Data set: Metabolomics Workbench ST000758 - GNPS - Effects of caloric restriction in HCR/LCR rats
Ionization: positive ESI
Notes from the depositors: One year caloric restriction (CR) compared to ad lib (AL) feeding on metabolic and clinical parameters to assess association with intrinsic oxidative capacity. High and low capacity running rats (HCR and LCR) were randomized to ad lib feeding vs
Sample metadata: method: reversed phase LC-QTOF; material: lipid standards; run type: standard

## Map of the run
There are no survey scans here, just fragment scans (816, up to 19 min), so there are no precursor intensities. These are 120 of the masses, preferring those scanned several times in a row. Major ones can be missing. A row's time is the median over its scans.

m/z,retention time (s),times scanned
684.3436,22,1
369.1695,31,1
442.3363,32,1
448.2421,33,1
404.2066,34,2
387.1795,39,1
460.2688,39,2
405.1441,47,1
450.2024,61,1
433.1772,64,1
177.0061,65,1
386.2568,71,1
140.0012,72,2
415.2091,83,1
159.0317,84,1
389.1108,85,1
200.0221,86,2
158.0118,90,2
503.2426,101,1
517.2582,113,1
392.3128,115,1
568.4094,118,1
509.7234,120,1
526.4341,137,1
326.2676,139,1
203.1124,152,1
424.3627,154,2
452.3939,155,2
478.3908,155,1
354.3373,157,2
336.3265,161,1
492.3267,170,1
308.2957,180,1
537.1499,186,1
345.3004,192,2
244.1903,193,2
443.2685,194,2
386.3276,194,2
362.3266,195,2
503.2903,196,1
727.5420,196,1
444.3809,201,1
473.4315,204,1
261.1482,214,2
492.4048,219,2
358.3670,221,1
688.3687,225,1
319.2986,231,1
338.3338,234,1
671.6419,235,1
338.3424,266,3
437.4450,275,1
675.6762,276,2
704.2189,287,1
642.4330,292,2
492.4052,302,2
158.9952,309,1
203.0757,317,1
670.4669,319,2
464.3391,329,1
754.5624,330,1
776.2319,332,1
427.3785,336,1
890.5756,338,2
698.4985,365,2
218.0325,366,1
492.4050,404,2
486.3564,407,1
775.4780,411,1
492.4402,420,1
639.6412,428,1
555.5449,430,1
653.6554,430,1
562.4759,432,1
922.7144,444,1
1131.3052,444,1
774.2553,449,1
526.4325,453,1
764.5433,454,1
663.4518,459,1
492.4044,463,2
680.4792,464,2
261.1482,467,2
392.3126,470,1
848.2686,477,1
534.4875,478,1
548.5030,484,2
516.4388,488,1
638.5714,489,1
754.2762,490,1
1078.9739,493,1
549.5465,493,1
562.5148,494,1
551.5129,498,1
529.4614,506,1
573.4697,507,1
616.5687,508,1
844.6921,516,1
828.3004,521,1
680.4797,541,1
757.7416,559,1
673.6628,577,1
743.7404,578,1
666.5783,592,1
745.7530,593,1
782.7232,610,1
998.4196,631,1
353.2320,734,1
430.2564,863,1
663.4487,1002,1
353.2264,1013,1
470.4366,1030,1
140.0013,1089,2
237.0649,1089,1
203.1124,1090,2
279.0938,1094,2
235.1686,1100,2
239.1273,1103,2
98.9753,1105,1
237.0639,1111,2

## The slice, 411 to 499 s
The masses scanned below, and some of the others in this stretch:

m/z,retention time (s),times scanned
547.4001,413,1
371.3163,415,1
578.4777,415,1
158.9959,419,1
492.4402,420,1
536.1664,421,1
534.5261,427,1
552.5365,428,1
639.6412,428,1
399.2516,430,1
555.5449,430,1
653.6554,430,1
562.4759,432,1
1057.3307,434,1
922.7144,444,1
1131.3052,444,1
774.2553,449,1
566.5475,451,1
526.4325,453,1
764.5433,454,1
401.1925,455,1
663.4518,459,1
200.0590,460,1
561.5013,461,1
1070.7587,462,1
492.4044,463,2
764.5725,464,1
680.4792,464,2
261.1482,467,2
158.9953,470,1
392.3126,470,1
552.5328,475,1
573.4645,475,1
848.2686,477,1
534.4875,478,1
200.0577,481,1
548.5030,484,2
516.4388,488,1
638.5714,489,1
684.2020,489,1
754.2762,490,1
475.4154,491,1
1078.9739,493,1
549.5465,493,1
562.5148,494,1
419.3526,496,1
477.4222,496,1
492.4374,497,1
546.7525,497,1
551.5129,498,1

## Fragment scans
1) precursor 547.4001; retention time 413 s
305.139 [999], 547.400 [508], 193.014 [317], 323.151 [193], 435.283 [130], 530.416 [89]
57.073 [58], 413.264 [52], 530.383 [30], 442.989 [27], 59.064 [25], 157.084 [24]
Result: C33H55O6+; most likely C33H54O6 as [M+H]+. No structure assigned. Confidence 0.92. Likely class: Benzene and substituted derivatives. A better scan would help confirm this.

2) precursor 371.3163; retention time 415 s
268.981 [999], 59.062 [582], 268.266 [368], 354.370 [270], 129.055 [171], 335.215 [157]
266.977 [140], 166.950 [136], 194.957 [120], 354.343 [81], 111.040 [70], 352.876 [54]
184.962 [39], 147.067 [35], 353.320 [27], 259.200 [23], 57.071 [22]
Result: Ion formula C22H43O4+; adduct and structure open. A better scan would help confirm this.

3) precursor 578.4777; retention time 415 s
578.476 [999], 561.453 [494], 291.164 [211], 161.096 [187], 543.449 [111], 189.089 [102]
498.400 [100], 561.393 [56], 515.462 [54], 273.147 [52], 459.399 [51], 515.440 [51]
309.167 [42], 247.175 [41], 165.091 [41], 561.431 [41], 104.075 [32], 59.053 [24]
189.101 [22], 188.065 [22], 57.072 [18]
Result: Precursor loses NH3 to 561.453. Assigned ions: 561.453 C35H61O5+, 273.147 C17H21O3+, 161.096 C11H13O+. Best ion formula, uncertain: C35H64NO5+. Confidence 0.72.
Structure candidates, most likely first: 35-Amino-30,31,32,33,34-bacteriohopanepentol, CC(C(O)C(O)C(O)C(O)C(O)CN)C1CCC2(C)C1CCC1(C)C2CCC2C3(C)CCCC(C)(C)C3CCC21C as [M+H]+: 0.07; CCCCCCCCCCCCCCCCCCOC(=O)CCc1cc(C(C)(C)C)c(O)c(C(C)(C)C(=O)O)c1 as [M+NH4]+ (in silico): 0.03; something else: 0.90

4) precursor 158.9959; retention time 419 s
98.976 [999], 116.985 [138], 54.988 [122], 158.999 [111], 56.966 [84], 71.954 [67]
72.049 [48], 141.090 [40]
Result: Likely inorganic or metal-containing ion. Confidence 0.80.

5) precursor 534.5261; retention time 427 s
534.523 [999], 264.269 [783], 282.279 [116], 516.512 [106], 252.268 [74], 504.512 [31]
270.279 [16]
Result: Assigned ions: 516.512 C35H66NO+, 282.279 C18H36NO+, 264.269 C18H34N+, 252.268 C17H34N+. Ion formula C35H68NO2+; adduct and structure open. Confidence 1.00. Likely class: Sphingolipids.

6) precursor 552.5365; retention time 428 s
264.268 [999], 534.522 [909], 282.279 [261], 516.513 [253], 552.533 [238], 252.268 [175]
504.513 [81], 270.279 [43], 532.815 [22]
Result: Assigned product ions: 534.522 C35H68NO2+, 282.279 C18H36NO+, 264.268 C18H34N+. Lipid: Cer 18:1;O2/17:0 (C35H69NO3, [M+H]+). Double-bond positions are not determined.

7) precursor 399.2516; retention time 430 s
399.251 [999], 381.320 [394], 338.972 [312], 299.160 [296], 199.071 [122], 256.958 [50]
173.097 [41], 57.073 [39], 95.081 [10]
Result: Fragment formulas: 299.160 C12H28O6P+, 173.097 C12H13O+. Ion formula C18H40O7P+; adduct and structure open.

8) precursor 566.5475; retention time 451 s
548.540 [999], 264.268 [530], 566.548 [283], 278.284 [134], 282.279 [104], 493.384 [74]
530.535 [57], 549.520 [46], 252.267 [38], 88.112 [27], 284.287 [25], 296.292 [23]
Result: Assigned product ions: 548.540 C36H70NO2+, 264.268 C18H34N+. Cer 18:1;O2/18:0, C36H71NO3, [M+H]+; ceramide by its class-specific fragments.

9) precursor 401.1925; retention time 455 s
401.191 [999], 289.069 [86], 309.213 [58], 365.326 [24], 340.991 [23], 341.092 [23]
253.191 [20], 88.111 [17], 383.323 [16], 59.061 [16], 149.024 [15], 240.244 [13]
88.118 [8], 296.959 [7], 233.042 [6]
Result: Peaks explained: 289.069 C13H14NaO6+, 149.024 C8H5O3+. Best ion formula, uncertain: C21H30NaO6+.

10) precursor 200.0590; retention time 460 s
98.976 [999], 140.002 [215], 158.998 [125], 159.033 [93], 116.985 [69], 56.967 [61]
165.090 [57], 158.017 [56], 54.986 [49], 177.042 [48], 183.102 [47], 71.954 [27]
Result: Reads as calcium adduct ion (CaC7H14NO3+). Confidence 0.58.

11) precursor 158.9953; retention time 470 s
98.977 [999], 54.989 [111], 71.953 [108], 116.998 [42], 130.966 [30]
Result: Likely inorganic or metal-containing ion. Confidence 0.80.

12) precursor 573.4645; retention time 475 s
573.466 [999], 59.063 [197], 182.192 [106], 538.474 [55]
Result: Best ion formula, uncertain: C35H66KO3+. This ion alone may not settle the call.

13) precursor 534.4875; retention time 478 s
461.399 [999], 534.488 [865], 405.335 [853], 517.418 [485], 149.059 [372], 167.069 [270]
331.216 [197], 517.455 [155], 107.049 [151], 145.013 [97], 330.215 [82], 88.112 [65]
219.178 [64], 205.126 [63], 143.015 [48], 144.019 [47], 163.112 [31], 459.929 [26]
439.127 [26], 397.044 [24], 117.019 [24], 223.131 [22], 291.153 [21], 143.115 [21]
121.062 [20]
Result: Assigned ions: 461.399 C30H53O3+, 405.335 C26H45O3+, 167.069 C9H11O3+, 149.059 C9H9O2+, 107.049 C7H7O+. C34H64NO3+; most likely C34H60O3 as [M+NH4]+. No structure assigned. Confidence 0.93. Likely class: Fatty Acyls.
Structure candidates for C34H60O3 [M+NH4]+, most likely first: heptadecyl 3-(3,5-ditert-butyl-4-hydroxyphenyl)propanoate, CCCCCCCCCCCCCCCCCOC(=O)CCc1cc(C(C)(C)C)c(O)c(C(C)(C)C)c1: 0.48; something else: 0.52

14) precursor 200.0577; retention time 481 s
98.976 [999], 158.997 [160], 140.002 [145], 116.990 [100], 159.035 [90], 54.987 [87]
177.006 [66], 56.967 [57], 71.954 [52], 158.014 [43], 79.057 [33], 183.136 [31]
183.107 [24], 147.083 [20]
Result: Reads as calcium adduct ion (CaC7H14NO3+). Confidence 0.58.

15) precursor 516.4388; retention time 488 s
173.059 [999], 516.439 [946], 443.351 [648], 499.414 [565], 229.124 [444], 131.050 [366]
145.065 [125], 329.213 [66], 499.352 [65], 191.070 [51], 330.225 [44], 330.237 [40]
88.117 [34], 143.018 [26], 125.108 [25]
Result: Assigned ions: 499.414 C33H55O3+, 443.351 C29H47O3+, 229.124 C15H17O2+, 173.059 C11H9O2+. Ion formula C33H58NO3+; adduct and structure open. Confidence 0.94.

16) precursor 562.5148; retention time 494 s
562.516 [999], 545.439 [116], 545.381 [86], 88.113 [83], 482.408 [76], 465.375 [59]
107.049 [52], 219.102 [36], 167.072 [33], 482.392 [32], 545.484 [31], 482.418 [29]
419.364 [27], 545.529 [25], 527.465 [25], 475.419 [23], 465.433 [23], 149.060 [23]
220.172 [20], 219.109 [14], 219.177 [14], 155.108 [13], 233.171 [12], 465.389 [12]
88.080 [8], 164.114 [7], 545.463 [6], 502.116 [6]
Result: Best ion formula, uncertain: C34H69NNaO3+. This ion alone may not settle the call.

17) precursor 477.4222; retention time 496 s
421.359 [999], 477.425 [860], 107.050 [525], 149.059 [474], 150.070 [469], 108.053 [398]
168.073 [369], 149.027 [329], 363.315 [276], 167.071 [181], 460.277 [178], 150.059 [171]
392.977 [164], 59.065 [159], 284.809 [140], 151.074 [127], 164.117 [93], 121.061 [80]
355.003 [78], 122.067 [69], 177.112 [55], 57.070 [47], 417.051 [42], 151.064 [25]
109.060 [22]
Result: Precursor loses C4H8 to 421.359. Best ion formula, uncertain: C31H55O3+. The selected precursor is its M+2 isotope peak.

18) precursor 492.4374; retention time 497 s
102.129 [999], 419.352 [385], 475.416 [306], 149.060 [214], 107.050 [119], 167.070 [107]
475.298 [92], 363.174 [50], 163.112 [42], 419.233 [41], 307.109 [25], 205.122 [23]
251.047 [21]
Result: Assigned ions: 475.416 C31H55O3+, 419.352 C27H47O3+, 149.060 C9H9O2+, 107.050 C7H7O+. Best ion formula, uncertain: C31H58NO3+. Confidence 0.59.

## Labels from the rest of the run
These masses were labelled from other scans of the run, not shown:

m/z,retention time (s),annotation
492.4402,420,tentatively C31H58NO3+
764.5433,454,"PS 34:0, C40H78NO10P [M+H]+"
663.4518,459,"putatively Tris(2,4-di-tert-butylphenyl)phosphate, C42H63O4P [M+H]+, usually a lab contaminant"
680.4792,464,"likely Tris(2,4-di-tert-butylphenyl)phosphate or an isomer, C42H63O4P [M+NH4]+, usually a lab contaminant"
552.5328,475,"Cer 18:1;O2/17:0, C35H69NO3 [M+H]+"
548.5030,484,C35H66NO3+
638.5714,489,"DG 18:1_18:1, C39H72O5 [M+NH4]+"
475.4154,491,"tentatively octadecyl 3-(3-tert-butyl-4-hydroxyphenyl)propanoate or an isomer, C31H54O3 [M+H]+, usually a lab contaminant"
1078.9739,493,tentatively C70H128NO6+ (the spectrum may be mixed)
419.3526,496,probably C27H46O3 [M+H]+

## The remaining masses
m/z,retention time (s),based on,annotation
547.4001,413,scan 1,probably C33H54O6 [M+H]+
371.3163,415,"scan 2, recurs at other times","probably C22H43O4+ (perhaps background, or a peak's tail)"
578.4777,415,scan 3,tentatively C35H64NO5+
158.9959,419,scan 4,probably an inorganic or metal-containing ion
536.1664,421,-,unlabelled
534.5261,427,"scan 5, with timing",probably [M+H-H2O]+ of the molecule that gives 552.5365 (Cer 18:1;O2/17:0)
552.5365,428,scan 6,"Cer 18:1;O2/17:0, C35H69NO3 [M+H]+"
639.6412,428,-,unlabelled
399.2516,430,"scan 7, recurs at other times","probably C18H40O7P+ (perhaps background, or a peak's tail)"
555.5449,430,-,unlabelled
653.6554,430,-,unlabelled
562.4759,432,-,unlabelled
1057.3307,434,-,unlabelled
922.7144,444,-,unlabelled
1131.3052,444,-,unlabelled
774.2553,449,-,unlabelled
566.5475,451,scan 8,"Cer 18:1;O2/18:0, C36H71NO3 [M+H]+"
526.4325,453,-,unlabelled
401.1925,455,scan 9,tentatively C21H30NaO6+
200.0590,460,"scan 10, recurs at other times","probably a calcium adduct ion (perhaps background, or a peak's tail)"
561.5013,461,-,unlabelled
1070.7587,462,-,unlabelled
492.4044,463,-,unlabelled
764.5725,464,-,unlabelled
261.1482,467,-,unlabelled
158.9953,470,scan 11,probably an inorganic or metal-containing ion
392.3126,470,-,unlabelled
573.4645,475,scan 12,tentatively C35H66KO3+
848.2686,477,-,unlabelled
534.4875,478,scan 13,probably C34H60O3 [M+NH4]+
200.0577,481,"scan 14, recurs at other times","probably a calcium adduct ion (perhaps background, or a peak's tail)"
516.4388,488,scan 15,C33H58NO3+
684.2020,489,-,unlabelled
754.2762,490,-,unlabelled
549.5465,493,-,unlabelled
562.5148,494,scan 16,tentatively C34H69NNaO3+
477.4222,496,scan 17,perhaps an isotope peak of C31H55O3+
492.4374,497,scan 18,tentatively C31H58NO3+
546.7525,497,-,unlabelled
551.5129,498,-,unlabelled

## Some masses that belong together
- At 428 s, 2 masses probably come from one molecule, Cer 18:1;O2/17:0 (C35H69NO3): 552.5365 [M+H]+ and 534.5261 [M+H-H2O]+.